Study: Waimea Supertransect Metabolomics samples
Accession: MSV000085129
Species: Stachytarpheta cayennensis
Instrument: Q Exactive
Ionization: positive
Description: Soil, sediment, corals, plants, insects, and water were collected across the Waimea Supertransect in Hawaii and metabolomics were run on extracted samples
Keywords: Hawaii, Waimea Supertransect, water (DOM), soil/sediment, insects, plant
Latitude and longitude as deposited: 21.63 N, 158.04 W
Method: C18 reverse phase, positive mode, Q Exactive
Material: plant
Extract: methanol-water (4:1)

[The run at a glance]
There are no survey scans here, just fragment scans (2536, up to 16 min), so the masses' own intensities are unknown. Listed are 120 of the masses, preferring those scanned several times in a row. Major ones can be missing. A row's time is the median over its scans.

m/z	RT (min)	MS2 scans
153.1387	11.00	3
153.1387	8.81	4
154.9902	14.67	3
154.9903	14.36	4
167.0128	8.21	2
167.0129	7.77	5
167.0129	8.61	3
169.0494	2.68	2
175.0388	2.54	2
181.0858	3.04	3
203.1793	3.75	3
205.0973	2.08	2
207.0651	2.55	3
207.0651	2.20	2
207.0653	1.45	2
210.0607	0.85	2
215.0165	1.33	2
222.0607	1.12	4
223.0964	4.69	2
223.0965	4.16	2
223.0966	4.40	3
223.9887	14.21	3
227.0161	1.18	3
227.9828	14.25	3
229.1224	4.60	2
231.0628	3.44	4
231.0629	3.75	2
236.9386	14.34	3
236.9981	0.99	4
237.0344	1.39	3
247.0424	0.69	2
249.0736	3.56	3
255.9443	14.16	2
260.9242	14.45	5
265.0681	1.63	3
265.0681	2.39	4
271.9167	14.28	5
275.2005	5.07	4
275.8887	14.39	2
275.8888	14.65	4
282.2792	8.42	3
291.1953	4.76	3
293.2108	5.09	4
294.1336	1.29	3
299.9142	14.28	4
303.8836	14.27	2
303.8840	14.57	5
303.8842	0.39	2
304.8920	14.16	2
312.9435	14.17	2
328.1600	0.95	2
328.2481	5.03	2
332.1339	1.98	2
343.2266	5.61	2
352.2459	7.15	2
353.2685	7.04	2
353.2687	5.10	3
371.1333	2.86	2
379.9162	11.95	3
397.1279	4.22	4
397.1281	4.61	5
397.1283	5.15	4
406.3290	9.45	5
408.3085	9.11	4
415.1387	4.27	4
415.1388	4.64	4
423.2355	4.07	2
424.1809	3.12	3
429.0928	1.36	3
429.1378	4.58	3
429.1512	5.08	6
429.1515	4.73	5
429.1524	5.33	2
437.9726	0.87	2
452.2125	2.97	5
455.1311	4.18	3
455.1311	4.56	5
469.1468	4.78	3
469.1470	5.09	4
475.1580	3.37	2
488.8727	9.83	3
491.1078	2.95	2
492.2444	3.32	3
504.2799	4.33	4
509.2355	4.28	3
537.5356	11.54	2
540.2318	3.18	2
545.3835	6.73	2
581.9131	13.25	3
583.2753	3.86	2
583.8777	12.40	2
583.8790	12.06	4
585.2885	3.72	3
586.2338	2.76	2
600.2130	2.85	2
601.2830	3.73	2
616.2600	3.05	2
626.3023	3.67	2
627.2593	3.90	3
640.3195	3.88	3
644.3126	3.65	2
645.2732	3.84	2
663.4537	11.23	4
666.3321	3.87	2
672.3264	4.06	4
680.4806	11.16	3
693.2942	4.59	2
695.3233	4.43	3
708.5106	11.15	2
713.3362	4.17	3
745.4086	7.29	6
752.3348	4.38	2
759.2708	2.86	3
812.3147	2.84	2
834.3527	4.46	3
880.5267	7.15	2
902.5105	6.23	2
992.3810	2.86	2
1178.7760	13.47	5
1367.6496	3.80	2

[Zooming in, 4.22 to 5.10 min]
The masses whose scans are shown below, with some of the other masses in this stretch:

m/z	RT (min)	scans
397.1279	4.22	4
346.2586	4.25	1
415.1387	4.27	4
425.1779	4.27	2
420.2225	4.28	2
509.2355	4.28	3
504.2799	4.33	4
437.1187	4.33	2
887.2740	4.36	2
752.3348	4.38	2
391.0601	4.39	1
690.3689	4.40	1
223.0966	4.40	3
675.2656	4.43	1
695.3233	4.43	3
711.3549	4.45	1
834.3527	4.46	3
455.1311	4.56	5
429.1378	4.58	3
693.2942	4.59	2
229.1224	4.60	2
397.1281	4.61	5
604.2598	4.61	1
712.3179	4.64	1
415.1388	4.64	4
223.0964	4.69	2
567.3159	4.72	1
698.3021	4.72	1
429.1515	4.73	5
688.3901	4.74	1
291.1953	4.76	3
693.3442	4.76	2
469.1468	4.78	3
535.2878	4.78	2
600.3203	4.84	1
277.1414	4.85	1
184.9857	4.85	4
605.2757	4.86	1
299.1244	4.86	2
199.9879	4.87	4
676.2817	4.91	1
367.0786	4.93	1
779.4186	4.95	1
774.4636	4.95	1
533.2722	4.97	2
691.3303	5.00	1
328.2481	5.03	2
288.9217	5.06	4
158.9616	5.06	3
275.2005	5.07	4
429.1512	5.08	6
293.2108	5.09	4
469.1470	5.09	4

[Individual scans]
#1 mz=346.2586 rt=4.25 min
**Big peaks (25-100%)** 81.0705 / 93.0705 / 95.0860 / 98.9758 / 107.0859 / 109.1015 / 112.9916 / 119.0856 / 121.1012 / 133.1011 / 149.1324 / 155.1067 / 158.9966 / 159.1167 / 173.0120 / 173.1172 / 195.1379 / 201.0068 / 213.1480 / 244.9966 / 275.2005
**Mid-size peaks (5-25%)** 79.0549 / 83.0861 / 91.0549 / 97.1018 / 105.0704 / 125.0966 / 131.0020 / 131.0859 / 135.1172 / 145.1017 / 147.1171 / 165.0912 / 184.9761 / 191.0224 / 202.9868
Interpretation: Ion C18H36NO5+, likely [M+NH4]+ of C18H32O5; structure open.
Peaks: 79.0549 C6H7+; 81.0705 C6H9+; 83.0861 C6H11+; 91.0549 C7H7+; 93.0705 C7H9+; 95.0860 C7H11+; 97.1018 C7H13+; 105.0704 C8H9+; 107.0859 C8H11+; 109.1015 C8H13+; 119.0856 C9H11+; 121.1012 C9H13+; 125.0966 C8H13O+; 131.0859 C10H11+; 133.1011 C10H13+; 135.1172 C10H15+; 145.1017 C11H13+; 147.1171 C11H15+; 149.1324 C11H17+; 155.1067 C9H15O2+; 159.1167 C12H15+; 165.0912 C10H13O2+; 173.1172 C9H17O3+; 213.1480 C12H21O3+; 275.2005 C18H27O2+

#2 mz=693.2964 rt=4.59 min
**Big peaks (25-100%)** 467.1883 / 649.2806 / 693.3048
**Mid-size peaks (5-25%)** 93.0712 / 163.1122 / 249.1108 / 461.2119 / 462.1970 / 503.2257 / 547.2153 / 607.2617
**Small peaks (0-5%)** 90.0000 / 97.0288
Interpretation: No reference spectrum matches. No confident formula. Fragments with one fitting formula: 163.1122 C11H15O+, 97.0288 C5H5O2+.

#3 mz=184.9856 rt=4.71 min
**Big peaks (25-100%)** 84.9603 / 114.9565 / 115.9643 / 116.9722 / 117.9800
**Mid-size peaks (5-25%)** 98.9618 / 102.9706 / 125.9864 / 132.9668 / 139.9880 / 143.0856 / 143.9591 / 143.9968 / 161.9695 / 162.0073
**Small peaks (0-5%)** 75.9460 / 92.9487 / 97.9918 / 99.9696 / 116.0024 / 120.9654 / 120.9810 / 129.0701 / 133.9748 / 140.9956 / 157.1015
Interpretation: Reads as inorganic or metal-containing ion.

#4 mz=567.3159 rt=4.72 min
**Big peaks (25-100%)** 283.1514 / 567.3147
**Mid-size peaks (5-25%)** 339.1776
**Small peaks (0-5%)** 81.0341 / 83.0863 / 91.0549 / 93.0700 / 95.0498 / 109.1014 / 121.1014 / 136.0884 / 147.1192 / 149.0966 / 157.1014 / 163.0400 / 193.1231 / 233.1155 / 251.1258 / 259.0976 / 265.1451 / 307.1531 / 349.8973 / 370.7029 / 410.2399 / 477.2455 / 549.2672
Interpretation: Ion C28H48NaO10+, likely [M+Na]+ of C28H48O10; structure open. This scan alone may not settle the call.
Peaks: 93.0700 C7H9+; 163.0400 C9H7O3+; 193.1231 C12H17O2+; 233.1155 C12H18NaO3+; 251.1258 C12H20NaO4+; 259.0976 C15H15O4+; 283.1514 C13H24NaO5+; 307.1531 C15H24NaO5+; 339.1776 C16H28NaO6+; 477.2455 C24H38NaO8+ (C4H10O2 lost); 567.3147 C28H48NaO10+ precursor

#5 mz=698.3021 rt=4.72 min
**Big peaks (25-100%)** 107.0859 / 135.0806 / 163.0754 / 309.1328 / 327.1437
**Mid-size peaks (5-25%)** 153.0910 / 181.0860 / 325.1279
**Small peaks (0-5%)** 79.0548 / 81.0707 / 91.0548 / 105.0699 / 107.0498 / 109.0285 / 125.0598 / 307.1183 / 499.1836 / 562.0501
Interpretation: Tentative composition C33H48NO15+.
Peaks: 79.0548 C6H7+; 107.0859 C8H11+; 135.0806 C9H11O+; 153.0910 C9H13O2+; 163.0754 C10H11O2+; 181.0860 C10H13O3+; 307.1183 C16H19O6+; 325.1279 C16H21O7+; 327.1437 C16H23O7+

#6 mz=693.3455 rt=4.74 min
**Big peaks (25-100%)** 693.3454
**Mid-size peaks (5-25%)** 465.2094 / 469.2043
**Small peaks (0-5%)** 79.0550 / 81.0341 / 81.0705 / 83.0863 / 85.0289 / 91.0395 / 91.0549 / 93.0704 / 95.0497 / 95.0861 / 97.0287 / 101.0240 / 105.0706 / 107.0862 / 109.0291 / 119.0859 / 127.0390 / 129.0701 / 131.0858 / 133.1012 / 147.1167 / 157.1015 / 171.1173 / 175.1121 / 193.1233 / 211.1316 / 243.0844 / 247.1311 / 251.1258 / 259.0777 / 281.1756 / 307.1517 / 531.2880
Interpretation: Tentative composition C34H54NaO13+.
Peaks: 79.0550 C6H7+; 81.0341 C5H5O+; 81.0705 C6H9+; 83.0863 C6H11+; 85.0289 C4H5O2+; 91.0395 C3H7O3+; 91.0549 C7H7+; 93.0704 C7H9+; 95.0497 C6H7O+; 95.0861 C7H11+; 97.0287 C5H5O2+; 101.0240 C4H5O3+; 105.0706 C8H9+; 109.0291 C6H5O2+; 119.0859 C9H11+; 127.0390 C6H7O3+; 129.0701 C10H9+; 133.1012 C10H13+; 147.1167 C11H15+; 157.1015 C12H13+; 171.1173 C13H15+; 175.1121 C12H15O+; 193.1233 C12H17O2+; 211.1316 C10H20NaO3+; 243.0844 C9H16NaO6+; 247.1311 C13H20NaO3+; 251.1258 C12H20NaO4+; 281.1756 C16H25O4+; 307.1517 C15H24NaO5+; 465.2094 C22H34NaO9+; 469.2043 C21H34NaO10+; 693.3454 C34H54NaO13+ precursor

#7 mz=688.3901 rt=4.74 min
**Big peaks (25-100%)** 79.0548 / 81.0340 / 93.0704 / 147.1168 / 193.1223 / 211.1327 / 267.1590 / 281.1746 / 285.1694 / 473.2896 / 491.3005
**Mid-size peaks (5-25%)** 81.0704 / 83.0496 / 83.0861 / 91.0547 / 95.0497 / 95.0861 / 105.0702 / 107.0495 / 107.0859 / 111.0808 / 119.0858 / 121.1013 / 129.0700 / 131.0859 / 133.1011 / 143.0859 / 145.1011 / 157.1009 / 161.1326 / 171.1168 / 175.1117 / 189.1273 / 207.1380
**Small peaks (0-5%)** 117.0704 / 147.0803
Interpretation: Ion C34H58NO13+, likely [M+NH4]+ of C34H54O13; structure open.
Peaks: 79.0548 C6H7+; 81.0340 C5H5O+; 81.0704 C6H9+; 83.0496 C5H7O+; 83.0861 C6H11+; 91.0547 C7H7+; 93.0704 C7H9+; 95.0497 C6H7O+; 95.0861 C7H11+; 105.0702 C8H9+; 107.0495 C7H7O+; 107.0859 C8H11+; 111.0808 C7H11O+; 119.0858 C9H11+; 121.1013 C9H13+; 129.0700 C10H9+; 131.0859 C10H11+; 133.1011 C10H13+; 143.0859 C11H11+; 145.1011 C11H13+; 147.0803 C10H11O+; 147.1168 C11H15+; 157.1009 C12H13+; 161.1326 C12H17+; 171.1168 C13H15+; 175.1117 C12H15O+; 189.1273 C13H17O+; 193.1223 C12H17O2+; 207.1380 C13H19O2+; 211.1327 C12H19O3+; 267.1590 C15H23O4+; 281.1746 C16H25O4+; 285.1694 C15H25O5+; 491.3005 C28H43O7+

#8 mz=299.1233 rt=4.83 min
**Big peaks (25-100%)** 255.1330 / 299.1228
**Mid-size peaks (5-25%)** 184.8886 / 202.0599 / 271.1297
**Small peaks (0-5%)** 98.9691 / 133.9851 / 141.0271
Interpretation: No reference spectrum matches. No confident formula. Mass differences fit CO to 271.1297, CO2 to 255.1330.

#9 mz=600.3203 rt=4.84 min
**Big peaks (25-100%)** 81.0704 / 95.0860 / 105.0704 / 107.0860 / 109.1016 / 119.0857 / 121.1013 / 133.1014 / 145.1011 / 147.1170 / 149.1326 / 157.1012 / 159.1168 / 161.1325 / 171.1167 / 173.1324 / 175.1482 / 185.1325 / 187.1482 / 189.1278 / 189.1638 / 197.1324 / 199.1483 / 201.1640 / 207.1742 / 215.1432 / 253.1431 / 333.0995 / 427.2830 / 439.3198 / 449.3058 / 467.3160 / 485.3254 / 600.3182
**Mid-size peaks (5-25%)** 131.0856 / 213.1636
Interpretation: Ion C30H50NO9S+, likely [M+NH4]+ of C30H46O9S; structure open.
Peaks: 81.0704 C6H9+; 95.0860 C7H11+; 105.0704 C8H9+; 107.0860 C8H11+; 109.1016 C8H13+; 119.0857 C9H11+; 121.1013 C9H13+; 131.0856 C10H11+; 133.1014 C10H13+; 145.1011 C11H13+; 147.1170 C11H15+; 149.1326 C11H17+; 157.1012 C12H13+; 159.1168 C12H15+; 161.1325 C12H17+; 171.1167 C13H15+; 173.1324 C13H17+; 175.1482 C13H19+; 185.1325 C14H17+; 187.1482 C14H19+; 189.1278 C13H17O+; 189.1638 C14H21+; 197.1324 C15H17+; 199.1483 C15H19+; 201.1640 C15H21+; 207.1742 C14H23O+; 213.1636 C16H21+; 215.1432 C15H19O+; 253.1431 C14H21O4+; 600.3182 C30H50NO9S+ precursor

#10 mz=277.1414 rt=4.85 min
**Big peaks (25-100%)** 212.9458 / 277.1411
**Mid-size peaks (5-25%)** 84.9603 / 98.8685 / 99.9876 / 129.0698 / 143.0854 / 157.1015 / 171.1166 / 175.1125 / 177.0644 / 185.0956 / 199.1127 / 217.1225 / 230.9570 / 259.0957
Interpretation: The ion is C14H22NaO4+. This ion alone may not settle the call.

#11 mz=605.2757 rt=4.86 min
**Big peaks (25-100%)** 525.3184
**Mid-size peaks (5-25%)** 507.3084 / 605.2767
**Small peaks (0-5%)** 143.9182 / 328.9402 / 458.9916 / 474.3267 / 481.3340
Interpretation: Elutes with scan 9, and the two masses fit one molecule, C30H46O9S, as [M+NH4]+ there and [M+Na]+ here. So this ion is probably C30H46NaO9S+.
Peaks: 507.3084 C30H44NaO5+ (H2O4S lost); 525.3184 C30H46NaO6+ (SO3 lost); 605.2767 C30H46NaO9S+ precursor

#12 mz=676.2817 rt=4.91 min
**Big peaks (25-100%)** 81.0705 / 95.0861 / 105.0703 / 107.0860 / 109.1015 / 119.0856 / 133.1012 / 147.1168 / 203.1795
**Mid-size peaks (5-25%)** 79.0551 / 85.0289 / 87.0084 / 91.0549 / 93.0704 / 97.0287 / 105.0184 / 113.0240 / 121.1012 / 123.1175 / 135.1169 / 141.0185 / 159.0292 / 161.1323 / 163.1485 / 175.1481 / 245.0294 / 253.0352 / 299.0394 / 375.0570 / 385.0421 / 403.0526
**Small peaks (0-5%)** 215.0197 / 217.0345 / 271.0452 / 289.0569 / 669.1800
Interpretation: Ion C30H46NO16+, likely [M+NH4]+ of C30H42O16; structure open.
Peaks: 79.0551 C6H7+; 81.0705 C6H9+; 85.0289 C4H5O2+; 87.0084 C3H3O3+; 91.0549 C7H7+; 93.0704 C7H9+; 95.0861 C7H11+; 97.0287 C5H5O2+; 105.0184 C3H5O4+; 105.0703 C8H9+; 107.0860 C8H11+; 109.1015 C8H13+; 113.0240 C5H5O3+; 119.0856 C9H11+; 121.1012 C9H13+; 123.1175 C9H15+; 133.1012 C10H13+; 135.1169 C10H15+; 141.0185 C6H5O4+; 147.1168 C11H15+; 159.0292 C6H7O5+; 161.1323 C12H17+; 163.1485 C12H19+; 175.1481 C13H19+; 203.1795 C15H23+; 215.0197 C8H7O7+; 217.0345 C8H9O7+; 245.0294 C9H9O8+; 253.0352 C11H9O7+; 271.0452 C11H11O8+; 289.0569 C11H13O9+; 375.0570 C14H15O12+; 385.0421 C15H13O12+; 403.0526 C15H15O13+

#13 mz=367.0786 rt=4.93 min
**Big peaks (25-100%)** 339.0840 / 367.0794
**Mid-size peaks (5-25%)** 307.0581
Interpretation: Ion C18H16NaO7+, likely [M+Na]+ of C18H16O7; structure open. This scan alone may not settle the call.
Peaks: 307.0581 C16H12NaO5+ (C2H4O2 lost); 339.0840 C17H16NaO6+ (CO lost); 367.0794 C18H16NaO7+ precursor

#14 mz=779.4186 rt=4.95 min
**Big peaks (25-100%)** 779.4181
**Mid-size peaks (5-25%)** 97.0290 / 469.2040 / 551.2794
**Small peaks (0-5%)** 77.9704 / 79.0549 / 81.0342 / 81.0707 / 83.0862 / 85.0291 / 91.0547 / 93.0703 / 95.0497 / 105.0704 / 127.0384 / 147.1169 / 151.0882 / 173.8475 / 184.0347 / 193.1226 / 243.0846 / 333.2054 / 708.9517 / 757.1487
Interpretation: Tentative composition C39H64NaO14+.
Peaks: 79.0549 C6H7+; 81.0342 C5H5O+; 81.0707 C6H9+; 83.0862 C6H11+; 85.0291 C4H5O2+; 91.0547 C7H7+; 93.0703 C7H9+; 95.0497 C6H7O+; 97.0290 C5H5O2+; 105.0704 C8H9+; 127.0384 C6H7O3+; 147.1169 C11H15+; 193.1226 C12H17O2+; 243.0846 C9H16NaO6+; 333.2054 C18H30NaO4+; 469.2040 C21H34NaO10+; 779.4181 C39H64NaO14+ precursor

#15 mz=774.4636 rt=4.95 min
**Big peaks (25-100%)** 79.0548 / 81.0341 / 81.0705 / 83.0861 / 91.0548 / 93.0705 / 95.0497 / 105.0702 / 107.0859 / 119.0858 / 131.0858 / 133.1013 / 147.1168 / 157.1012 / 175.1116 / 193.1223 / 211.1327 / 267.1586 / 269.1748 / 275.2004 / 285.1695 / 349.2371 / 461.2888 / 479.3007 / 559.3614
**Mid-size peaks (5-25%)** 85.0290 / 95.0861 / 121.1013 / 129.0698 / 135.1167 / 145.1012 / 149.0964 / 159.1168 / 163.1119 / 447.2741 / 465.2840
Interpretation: Ion C39H68NO14+, likely [M+NH4]+ of C39H64O14; structure open.
Peaks: 79.0548 C6H7+; 81.0341 C5H5O+; 81.0705 C6H9+; 83.0861 C6H11+; 85.0290 C4H5O2+; 91.0548 C7H7+; 93.0705 C7H9+; 95.0497 C6H7O+; 95.0861 C7H11+; 105.0702 C8H9+; 107.0859 C8H11+; 119.0858 C9H11+; 121.1013 C9H13+; 129.0698 C10H9+; 131.0858 C10H11+; 133.1013 C10H13+; 135.1167 C10H15+; 145.1012 C11H13+; 147.1168 C11H15+; 149.0964 C10H13O+; 157.1012 C12H13+; 159.1168 C12H15+; 163.1119 C11H15O+; 175.1116 C12H15O+; 193.1223 C12H17O2+; 211.1327 C12H19O3+; 269.1748 C15H25O4+; 275.2004 C18H27O2+; 285.1695 C15H25O5+; 349.2371 C21H33O4+; 447.2741 C26H39O6+; 479.3007 C27H43O7+

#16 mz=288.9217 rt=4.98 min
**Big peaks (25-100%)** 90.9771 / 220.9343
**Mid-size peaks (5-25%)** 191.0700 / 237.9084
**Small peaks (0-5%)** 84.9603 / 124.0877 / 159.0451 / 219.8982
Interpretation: Reads as inorganic or metal-containing ion.

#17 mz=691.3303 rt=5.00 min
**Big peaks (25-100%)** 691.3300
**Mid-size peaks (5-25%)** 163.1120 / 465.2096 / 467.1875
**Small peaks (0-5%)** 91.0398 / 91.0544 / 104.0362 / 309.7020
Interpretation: Ion C34H52NaO13+, likely [M+Na]+ of C34H52O13; structure open. This scan alone may not settle the call.
Peaks: 91.0398 C3H7O3+; 91.0544 C7H7+; 163.1120 C11H15O+; 465.2096 C22H34NaO9+; 691.3300 C34H52NaO13+ precursor

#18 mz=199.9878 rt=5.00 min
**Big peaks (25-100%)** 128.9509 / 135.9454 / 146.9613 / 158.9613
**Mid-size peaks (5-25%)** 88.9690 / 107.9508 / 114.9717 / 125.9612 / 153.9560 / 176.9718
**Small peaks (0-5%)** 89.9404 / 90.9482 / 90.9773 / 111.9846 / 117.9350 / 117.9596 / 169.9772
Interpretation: Reads as inorganic or metal-containing ion.

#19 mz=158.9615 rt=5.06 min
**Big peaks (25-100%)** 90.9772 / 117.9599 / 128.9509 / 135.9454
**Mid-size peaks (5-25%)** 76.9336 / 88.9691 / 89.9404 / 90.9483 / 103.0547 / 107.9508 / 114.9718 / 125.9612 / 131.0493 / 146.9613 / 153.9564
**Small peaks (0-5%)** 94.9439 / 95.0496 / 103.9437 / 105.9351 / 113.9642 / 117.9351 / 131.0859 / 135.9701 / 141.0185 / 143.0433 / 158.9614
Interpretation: Reads as salt cluster ion.

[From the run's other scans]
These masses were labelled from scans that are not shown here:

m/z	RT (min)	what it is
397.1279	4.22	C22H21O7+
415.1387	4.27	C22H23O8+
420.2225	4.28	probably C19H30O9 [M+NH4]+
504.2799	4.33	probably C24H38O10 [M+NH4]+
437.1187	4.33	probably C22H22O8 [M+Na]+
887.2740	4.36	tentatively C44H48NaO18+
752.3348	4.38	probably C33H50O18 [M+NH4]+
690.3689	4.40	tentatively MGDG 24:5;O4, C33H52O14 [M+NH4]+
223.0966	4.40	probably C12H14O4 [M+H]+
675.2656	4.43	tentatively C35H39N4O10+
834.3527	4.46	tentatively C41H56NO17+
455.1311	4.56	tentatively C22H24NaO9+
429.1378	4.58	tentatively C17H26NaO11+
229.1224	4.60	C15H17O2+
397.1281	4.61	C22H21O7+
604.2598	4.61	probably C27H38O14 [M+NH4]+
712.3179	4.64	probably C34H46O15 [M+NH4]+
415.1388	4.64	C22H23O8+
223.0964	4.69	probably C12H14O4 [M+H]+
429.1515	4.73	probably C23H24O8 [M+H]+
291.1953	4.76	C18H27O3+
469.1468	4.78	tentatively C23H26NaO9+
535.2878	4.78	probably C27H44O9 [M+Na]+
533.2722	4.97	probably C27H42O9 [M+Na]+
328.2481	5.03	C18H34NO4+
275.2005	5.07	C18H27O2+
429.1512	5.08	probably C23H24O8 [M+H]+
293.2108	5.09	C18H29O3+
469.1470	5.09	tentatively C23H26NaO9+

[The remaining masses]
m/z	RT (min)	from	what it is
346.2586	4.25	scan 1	probably C18H32O5 [M+NH4]+
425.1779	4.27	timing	probably [M+Na]+ of the molecule that gives 420.2225 (C19H30O9)
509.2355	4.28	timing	probably [M+Na]+ of the molecule that gives 504.2799 (C24H38O10)
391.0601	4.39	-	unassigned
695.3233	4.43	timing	probably [M+Na]+ of the molecule that gives 690.3689 (tentatively MGDG 24:5;O4)
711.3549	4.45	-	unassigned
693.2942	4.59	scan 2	unassigned
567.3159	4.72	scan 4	probably C28H48O10 [M+Na]+
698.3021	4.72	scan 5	tentatively C33H48NO15+
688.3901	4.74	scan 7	probably C34H54O13 [M+NH4]+
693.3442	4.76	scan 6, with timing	probably [M+Na]+ of the molecule that gives 688.3901 (C34H54O13)
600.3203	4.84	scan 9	probably C30H46O9S [M+NH4]+
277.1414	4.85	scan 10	probably C14H22NaO4+
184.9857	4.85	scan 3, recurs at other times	probably an inorganic or metal-containing ion (perhaps background, or a peak's tail)
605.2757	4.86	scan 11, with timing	probably [M+Na]+ of the molecule that gives 600.3203 (C30H46O9S)
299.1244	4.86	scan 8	unassigned
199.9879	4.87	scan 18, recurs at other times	probably an inorganic or metal-containing ion (perhaps background, or a peak's tail)
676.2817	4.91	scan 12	probably C30H42O16 [M+NH4]+
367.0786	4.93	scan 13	probably C18H16O7 [M+Na]+
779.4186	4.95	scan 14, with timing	probably [M+Na]+ of the molecule that gives 774.4636 (C39H64O14)
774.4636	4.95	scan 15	probably C39H64O14 [M+NH4]+
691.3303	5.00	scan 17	probably C34H52O13 [M+Na]+
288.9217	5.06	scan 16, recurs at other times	probably an inorganic or metal-containing ion (perhaps background, or a peak's tail)
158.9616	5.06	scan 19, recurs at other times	probably a salt cluster ion (perhaps background, or a peak's tail)

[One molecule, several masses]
- At 4.28 min, 2 masses probably come from one molecule, C19H30O9: 420.2225 [M+NH4]+ and 425.1779 [M+Na]+.
- At 4.33 min, 2 masses probably come from one molecule, C24H38O10: 504.2799 [M+NH4]+ and 509.2355 [M+Na]+.
- At 4.40 min, 2 masses probably come from one molecule, tentatively MGDG 24:5;O4 (C33H52O14): 690.3689 [M+NH4]+ and 695.3233 [M+Na]+.
- At 4.74 min, 2 masses probably come from one molecule, C34H54O13: 688.3901 [M+NH4]+ and 693.3442 [M+Na]+.
- At 4.84 min, 2 masses probably come from one molecule, C30H46O9S: 600.3203 [M+NH4]+ and 605.2757 [M+Na]+.
- At 4.95 min, 2 masses probably come from one molecule, C39H64O14: 774.4636 [M+NH4]+ and 779.4186 [M+Na]+.